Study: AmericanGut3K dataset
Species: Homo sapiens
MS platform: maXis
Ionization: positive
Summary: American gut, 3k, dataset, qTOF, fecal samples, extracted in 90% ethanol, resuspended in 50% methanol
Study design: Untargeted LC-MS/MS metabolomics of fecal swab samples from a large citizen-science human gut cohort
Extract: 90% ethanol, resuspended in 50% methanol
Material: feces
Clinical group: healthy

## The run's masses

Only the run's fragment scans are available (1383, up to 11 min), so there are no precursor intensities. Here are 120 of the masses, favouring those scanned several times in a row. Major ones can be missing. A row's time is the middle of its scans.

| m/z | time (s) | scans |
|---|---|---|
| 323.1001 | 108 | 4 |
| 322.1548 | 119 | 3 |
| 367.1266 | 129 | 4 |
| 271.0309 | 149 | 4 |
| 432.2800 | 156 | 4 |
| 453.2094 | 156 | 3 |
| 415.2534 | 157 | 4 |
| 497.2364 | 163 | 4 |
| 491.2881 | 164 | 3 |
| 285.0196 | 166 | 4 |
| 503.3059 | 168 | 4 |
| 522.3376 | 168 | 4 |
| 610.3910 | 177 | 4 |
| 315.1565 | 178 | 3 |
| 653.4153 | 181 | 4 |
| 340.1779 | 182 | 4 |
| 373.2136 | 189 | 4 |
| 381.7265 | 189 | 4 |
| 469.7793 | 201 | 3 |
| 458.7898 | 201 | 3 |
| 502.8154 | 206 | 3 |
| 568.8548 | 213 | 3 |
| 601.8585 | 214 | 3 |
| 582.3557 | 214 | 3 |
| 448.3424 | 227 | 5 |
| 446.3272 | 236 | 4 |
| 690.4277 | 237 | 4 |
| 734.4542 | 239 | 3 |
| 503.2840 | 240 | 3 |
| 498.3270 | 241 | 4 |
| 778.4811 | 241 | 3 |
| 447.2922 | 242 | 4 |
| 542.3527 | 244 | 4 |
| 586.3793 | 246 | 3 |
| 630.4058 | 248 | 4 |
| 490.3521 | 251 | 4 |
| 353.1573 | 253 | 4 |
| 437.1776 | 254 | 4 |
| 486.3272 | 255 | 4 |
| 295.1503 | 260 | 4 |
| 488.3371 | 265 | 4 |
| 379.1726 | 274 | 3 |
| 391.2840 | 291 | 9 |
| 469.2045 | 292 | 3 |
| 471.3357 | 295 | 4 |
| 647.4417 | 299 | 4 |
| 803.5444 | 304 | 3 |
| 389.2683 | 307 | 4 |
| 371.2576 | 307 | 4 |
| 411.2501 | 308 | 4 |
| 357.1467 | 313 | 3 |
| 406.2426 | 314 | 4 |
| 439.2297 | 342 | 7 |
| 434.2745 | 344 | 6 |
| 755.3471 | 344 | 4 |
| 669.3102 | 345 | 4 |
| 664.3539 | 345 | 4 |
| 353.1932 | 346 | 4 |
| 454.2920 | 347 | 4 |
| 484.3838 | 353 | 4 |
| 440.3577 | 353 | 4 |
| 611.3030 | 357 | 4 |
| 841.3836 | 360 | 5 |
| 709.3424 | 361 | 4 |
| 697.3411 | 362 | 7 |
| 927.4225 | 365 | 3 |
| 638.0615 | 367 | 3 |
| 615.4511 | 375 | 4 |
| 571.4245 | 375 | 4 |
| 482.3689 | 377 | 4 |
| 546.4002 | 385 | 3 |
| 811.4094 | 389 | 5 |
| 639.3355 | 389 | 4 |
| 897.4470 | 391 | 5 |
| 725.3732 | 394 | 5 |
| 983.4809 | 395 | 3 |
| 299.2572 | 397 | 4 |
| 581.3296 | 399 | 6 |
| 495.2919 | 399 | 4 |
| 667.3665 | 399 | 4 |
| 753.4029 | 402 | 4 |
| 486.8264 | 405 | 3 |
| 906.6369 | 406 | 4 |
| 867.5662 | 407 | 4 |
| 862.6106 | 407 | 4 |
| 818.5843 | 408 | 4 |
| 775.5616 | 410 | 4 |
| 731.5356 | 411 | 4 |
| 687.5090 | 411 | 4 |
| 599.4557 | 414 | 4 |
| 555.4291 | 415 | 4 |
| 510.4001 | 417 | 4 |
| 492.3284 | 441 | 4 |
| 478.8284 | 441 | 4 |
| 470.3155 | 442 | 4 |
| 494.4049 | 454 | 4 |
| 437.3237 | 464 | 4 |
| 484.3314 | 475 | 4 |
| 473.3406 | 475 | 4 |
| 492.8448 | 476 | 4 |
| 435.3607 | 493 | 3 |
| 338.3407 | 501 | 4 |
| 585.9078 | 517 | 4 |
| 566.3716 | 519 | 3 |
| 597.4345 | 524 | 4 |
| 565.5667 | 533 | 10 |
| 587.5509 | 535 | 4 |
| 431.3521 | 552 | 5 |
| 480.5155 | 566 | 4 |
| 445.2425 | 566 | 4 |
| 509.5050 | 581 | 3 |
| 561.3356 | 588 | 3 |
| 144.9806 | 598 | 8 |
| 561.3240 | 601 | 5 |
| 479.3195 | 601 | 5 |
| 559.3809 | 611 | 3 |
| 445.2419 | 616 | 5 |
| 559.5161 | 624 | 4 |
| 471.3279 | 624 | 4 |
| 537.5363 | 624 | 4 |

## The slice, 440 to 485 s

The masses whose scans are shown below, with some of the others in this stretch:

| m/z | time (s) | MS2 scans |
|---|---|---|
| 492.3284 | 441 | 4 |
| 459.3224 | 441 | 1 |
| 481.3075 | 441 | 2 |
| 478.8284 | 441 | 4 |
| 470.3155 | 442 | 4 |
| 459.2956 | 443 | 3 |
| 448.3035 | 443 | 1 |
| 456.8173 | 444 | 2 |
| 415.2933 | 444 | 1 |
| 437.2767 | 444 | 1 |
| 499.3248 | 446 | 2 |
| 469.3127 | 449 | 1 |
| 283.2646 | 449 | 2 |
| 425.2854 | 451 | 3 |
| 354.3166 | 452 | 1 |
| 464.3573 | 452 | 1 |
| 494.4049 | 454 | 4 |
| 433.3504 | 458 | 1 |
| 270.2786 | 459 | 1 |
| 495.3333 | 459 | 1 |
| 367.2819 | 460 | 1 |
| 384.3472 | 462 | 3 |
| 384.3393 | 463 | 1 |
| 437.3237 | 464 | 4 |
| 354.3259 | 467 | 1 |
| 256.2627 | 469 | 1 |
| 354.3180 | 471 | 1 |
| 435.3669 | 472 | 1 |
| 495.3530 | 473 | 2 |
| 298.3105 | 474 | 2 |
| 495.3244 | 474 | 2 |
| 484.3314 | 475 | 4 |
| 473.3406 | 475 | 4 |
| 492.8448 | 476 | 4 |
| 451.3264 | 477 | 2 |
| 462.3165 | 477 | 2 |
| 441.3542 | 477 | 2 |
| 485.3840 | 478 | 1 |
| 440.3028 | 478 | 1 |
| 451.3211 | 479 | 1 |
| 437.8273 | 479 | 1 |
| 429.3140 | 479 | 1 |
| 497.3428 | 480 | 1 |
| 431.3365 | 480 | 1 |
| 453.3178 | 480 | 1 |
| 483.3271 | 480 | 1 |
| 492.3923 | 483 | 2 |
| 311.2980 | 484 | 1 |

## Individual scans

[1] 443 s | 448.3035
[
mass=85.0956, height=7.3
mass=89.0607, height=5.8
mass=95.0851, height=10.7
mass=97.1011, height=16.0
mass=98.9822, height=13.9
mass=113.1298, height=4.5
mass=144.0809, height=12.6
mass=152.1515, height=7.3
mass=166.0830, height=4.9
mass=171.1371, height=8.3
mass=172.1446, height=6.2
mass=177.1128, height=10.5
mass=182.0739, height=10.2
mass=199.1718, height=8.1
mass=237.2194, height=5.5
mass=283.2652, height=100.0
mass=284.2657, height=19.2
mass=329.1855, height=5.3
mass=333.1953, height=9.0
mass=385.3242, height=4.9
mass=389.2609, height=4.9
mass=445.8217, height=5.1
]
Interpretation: Tentative composition C26H42NO5+. This scan alone may not settle the call.

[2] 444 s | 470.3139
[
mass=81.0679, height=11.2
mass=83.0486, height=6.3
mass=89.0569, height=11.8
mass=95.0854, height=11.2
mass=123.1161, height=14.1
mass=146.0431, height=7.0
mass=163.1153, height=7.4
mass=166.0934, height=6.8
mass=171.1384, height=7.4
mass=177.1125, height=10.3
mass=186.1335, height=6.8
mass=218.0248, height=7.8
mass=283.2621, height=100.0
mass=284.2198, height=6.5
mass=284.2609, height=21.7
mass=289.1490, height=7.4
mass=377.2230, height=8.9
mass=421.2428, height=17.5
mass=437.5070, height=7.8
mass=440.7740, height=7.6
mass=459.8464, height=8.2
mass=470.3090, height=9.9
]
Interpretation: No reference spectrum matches. Formula: undetermined. Small ions: 171.1384 C10H19O2+, 123.1161 C9H15+, 95.0854 C7H11+.

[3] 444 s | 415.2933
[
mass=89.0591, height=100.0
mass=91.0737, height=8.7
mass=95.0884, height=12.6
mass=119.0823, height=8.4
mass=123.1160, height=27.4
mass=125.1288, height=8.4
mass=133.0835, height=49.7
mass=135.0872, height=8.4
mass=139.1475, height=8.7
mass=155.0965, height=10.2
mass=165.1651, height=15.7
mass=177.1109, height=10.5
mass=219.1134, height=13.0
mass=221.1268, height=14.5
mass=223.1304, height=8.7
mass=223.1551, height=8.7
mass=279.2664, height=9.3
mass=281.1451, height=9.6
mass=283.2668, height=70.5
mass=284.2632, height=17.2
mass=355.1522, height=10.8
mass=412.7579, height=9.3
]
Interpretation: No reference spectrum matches. Formula: undetermined. Small ions: 139.1475 C10H19+, 123.1160 C9H15+, 89.0591 C4H9O2+. Often a marker: 89.0591 (polyethylene glycol unit); isomers are possible.

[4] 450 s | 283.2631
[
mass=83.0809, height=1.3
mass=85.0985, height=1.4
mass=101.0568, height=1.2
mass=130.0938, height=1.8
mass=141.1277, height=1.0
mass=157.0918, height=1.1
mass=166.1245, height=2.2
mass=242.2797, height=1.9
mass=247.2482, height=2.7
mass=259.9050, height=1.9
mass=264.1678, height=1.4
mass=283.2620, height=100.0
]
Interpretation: Tentative composition C18H35O2+.

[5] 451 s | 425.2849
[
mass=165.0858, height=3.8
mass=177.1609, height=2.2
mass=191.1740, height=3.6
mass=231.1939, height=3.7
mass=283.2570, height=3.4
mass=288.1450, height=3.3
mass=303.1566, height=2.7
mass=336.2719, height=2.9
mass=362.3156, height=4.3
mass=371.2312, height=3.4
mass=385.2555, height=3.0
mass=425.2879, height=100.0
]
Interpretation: Tentative composition C22H42NaO6+. This scan alone may not settle the call.

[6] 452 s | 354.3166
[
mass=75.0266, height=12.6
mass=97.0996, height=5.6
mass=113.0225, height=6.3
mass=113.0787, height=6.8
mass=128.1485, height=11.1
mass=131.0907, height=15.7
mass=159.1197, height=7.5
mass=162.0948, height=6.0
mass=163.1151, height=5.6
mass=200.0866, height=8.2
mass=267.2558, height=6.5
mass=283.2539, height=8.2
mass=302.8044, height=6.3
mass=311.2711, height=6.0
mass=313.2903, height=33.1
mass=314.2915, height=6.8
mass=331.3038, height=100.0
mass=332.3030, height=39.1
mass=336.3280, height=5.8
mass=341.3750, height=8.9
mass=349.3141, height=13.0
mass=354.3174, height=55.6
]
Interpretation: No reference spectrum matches. Formula: undetermined. Small ions: 113.0225 C5H5O3+.

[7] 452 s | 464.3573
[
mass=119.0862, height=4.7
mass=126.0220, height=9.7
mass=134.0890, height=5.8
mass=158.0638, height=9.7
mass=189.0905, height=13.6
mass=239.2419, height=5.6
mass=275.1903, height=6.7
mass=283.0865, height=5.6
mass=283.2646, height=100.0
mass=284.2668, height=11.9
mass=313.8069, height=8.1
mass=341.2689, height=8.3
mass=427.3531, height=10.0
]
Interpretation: Tentative composition C24H50NO7+.

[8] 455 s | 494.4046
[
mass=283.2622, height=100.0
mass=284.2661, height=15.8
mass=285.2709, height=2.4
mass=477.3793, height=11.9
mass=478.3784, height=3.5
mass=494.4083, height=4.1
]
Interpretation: Composition C26H56NO7+; not identified further. Some main peaks are unassigned, so the spectrum may be mixed.

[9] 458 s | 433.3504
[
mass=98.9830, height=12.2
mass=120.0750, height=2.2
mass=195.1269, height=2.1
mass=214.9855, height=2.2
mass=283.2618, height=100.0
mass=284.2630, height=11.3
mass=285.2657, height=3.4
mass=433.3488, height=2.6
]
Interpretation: Likely 2-[2-[2-(2-hydroxyethoxy)ethoxy]ethoxy]ethyl hexadecanoate, CCCCCCCCCCCCCCCC(=O)OCCOCCOCCOCCO or a close isomer (C24H48O6, [M+H]+). Estimated probability 0.80. Likely class: Fatty Acyls.
Peak assignments:
  433.3488 precursor
  283.2618 C18H35O2+

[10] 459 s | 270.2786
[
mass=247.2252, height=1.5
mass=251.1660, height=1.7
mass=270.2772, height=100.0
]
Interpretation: Composition C17H36NO+; not identified further. This scan alone may not settle the call.

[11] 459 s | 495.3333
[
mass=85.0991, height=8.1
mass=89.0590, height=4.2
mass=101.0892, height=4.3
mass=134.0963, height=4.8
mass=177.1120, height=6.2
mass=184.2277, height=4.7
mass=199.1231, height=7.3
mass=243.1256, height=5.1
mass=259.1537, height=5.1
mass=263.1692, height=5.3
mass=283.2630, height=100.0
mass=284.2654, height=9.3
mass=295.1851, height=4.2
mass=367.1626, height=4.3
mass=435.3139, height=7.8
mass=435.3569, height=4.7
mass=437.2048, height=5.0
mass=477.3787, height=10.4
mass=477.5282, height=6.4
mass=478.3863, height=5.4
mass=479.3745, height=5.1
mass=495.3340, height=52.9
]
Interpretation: Tentative composition C28H47O7+. This scan alone may not settle the call. Estimated probability 0.70.
Peak assignments:
  495.3340 precursor
  283.2630 C18H35O2+
  259.1537 C13H23O5+

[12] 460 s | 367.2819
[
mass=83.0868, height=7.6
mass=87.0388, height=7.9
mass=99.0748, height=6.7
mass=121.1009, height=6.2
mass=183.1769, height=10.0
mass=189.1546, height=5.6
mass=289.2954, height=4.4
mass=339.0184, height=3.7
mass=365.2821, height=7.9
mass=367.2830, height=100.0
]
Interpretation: Tentative composition C22H39O4+. This scan alone may not settle the call.

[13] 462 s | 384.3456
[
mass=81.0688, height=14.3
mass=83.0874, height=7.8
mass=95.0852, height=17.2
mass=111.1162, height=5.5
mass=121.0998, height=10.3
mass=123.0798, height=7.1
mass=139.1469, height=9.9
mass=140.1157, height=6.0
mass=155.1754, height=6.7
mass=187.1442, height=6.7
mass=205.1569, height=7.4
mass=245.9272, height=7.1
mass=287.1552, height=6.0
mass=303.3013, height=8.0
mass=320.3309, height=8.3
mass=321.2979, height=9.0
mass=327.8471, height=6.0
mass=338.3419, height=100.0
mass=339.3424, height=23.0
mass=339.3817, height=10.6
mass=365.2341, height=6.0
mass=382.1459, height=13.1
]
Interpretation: Tentative composition C23H46NO3+. Estimated probability 0.88.
Peak assignments:
  338.3419 C22H44NO+
  320.3309 C22H42N+
  205.1569 C14H21O+
  139.1469 C10H19+
  123.0798 C8H11O+
  111.1162 C8H15+
  95.0852 C7H11+
  81.0688 C6H9+

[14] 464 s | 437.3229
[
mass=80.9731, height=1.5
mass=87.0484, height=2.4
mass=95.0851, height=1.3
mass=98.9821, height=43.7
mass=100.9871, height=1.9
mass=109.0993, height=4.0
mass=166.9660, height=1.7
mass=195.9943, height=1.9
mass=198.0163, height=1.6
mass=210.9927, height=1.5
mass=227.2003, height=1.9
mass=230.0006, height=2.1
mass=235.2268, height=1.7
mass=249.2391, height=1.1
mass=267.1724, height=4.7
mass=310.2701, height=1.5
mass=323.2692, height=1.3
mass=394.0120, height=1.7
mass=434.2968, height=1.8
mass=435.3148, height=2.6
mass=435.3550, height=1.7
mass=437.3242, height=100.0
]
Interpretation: Tentative composition C24H46NaO5+. Another ion of the same compound would help confirm this.

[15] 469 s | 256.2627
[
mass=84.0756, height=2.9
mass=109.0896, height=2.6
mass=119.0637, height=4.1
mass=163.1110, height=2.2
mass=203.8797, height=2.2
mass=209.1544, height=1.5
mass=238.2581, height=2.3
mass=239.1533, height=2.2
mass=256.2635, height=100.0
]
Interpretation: Composition C16H34NO+; not identified further. This scan alone may not settle the call.

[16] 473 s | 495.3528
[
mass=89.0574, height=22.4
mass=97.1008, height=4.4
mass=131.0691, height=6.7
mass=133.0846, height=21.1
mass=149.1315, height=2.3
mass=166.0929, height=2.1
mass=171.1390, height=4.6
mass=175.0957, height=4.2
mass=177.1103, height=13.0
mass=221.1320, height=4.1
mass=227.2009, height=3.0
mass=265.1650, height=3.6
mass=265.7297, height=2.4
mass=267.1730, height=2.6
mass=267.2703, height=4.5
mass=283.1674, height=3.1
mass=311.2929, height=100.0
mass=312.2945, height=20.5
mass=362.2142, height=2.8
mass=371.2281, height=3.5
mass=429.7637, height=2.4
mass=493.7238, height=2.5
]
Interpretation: Tentative composition C24H52N2O6P+. This scan alone may not settle the call. Estimated probability 0.69.
Peak assignments:
  311.2929 C20H39O2+
  221.1320 C17H17+
  131.0691 C6H11O3+
  97.1008 C7H13+

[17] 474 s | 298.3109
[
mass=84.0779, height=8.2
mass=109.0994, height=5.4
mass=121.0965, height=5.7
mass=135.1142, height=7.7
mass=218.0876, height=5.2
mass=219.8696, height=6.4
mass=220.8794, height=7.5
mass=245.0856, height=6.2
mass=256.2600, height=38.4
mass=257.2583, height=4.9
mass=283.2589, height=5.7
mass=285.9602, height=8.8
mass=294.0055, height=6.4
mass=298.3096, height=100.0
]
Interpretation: Tentative composition C19H40NO+.

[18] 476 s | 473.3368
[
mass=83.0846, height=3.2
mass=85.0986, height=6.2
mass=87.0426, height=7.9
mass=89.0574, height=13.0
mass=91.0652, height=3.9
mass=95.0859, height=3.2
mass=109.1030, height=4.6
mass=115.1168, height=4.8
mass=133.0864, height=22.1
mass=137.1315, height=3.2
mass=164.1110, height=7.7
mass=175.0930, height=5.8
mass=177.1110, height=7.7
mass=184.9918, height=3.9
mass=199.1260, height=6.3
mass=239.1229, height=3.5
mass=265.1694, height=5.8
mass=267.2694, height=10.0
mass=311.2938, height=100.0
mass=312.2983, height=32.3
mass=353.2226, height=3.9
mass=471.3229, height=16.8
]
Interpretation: Tentative composition C28H45N2O4+. This scan alone may not settle the call. Estimated probability 0.82.
Peak assignments:
  311.2938 C20H39O2+
  267.2694 C18H35O+

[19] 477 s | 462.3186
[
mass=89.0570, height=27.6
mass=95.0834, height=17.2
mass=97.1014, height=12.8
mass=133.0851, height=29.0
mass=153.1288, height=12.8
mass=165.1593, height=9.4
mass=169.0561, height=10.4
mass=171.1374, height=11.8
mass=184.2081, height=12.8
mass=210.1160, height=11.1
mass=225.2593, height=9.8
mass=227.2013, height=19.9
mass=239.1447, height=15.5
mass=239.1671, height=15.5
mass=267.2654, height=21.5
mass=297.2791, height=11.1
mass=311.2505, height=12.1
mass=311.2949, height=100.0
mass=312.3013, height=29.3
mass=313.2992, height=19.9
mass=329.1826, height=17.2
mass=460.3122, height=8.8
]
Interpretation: Tentative composition C27H44NO5+. This scan alone may not settle the call. Estimated probability 0.81.
Peak assignments:
  311.2949 C20H39O2+
  297.2791 C19H37O2+
  239.1671 C17H21N+•
  227.2013 C14H27O2+
  171.1374 C10H19O2+
  97.1014 C7H13+
Structure candidates for C27H40O5 [M+NH4]+, most likely first:
  CC1CCC2(OC1)OC1CC3C4CCC5CC(O)CCC5(C)C4C(=O)C(=O)C3(C)C1C2C 10%
  CC1COC2(OC3CC4C5CCC6CC(O)CCC6(C)C5CC(=O)C4(C)C3C2C)C(=O)C1 7%
  Nummularogenin, CC1CCC2(OC1)OC1CC3C4CCC5CC(O)C(=O)CC5(C)C4CC(=O)C3(C)C1C2C 3%
  something else 80%

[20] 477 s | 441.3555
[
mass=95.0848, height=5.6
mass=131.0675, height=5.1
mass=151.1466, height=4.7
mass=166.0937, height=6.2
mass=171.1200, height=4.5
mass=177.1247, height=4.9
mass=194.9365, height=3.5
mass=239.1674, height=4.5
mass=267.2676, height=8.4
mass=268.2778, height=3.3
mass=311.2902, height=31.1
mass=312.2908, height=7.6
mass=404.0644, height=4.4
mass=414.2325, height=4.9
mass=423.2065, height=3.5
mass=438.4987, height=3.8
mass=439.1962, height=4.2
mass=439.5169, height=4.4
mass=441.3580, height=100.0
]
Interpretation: Tentative composition C26H49O5+. This scan alone may not settle the call.

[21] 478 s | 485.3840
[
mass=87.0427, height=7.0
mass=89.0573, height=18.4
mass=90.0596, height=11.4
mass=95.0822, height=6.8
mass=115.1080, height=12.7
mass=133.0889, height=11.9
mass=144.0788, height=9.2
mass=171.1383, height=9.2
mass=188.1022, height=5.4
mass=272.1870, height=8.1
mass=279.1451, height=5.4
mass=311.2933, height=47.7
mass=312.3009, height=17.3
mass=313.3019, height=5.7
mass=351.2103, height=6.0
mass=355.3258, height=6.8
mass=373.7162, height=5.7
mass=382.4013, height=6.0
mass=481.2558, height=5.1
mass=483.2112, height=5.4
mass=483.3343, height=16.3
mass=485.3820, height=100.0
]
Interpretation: Tentative composition C28H53O6+.

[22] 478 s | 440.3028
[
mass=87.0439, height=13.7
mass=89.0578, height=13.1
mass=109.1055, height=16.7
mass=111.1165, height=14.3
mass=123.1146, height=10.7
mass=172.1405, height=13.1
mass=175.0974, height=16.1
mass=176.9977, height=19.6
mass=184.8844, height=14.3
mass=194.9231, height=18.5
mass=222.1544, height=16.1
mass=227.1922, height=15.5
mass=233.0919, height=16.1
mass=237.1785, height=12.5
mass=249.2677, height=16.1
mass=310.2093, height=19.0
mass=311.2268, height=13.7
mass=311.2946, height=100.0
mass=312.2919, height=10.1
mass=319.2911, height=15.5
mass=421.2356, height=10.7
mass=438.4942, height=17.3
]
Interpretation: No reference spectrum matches. Formula: undetermined. Small ions: 111.1165 C8H15+, 87.0439 C4H7O2+.

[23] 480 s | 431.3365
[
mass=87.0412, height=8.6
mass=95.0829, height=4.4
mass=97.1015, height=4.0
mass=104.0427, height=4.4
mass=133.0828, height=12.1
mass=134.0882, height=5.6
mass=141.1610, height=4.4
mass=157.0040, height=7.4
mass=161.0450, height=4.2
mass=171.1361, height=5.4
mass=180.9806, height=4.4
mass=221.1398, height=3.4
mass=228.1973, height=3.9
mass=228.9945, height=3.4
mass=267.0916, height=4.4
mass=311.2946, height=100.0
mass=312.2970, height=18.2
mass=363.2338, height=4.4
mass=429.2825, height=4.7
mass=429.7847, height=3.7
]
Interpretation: Composition C24H47O6+; not identified further. This scan alone may not settle the call. Estimated probability 0.94.
Peak assignments:
  311.2946 C20H39O2+
  161.0450 C6H9O5+
  97.1015 C7H13+

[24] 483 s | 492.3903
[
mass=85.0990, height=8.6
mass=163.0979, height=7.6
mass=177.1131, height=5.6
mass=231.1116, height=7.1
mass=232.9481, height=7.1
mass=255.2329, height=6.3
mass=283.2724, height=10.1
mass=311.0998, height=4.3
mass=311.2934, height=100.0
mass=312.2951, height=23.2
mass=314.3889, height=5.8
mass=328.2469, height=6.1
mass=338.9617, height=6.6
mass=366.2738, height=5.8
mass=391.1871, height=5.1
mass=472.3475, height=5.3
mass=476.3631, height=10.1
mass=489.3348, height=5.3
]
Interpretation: Tentative composition C26H54NO7+. Another ion of the same compound would help confirm this. Estimated probability 0.85.
Peak assignments:
  311.2934 C20H39O2+
  255.2329 C16H31O2+

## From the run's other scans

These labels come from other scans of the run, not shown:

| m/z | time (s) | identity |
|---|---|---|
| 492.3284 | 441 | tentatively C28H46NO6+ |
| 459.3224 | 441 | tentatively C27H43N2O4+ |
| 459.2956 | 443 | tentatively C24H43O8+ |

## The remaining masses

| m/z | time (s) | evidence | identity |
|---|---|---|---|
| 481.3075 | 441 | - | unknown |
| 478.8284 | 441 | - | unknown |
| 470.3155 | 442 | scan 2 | unknown |
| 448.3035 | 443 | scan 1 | tentatively C26H42NO5+ |
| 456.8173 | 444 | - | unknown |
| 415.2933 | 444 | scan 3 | unknown |
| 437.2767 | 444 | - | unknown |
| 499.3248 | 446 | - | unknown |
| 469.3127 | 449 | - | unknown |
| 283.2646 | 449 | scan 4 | tentatively C18H35O2+ |
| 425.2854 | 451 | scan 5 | tentatively C22H42NaO6+ |
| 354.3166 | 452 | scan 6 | unknown |
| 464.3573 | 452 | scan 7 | tentatively C24H50NO7+ |
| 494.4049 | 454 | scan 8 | probably C26H56NO7+ (the spectrum may be mixed) |
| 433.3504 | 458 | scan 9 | likely 2-[2-[2-(2-hydroxyethoxy)ethoxy]ethoxy]ethyl hexadecanoate or an isomer, C24H48O6 [M+H]+, usually a lab contaminant |
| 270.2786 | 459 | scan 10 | probably C17H36NO+ |
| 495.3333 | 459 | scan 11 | tentatively C28H47O7+ |
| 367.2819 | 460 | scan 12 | tentatively C22H39O4+ |
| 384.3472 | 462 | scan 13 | tentatively C23H46NO3+ |
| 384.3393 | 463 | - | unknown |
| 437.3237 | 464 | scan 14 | tentatively C24H46NaO5+ |
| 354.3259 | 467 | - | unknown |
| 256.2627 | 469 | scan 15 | probably C16H34NO+ |
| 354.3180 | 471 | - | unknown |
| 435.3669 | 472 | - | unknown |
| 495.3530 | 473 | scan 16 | tentatively C24H52N2O6P+ |
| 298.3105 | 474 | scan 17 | tentatively C19H40NO+ |
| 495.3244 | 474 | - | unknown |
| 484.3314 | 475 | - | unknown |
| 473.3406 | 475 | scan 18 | tentatively C28H45N2O4+ |
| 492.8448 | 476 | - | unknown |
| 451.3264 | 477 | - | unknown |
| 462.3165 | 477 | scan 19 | tentatively C27H44NO5+ |
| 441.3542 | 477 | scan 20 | tentatively C26H49O5+ |
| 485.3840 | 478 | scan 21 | tentatively C28H53O6+ |
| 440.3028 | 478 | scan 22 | unknown |
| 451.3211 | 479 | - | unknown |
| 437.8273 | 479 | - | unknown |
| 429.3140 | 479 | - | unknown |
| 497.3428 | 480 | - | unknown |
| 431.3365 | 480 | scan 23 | probably C24H47O6+ |
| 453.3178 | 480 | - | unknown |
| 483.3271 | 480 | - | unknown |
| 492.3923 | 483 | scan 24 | tentatively C26H54NO7+ |
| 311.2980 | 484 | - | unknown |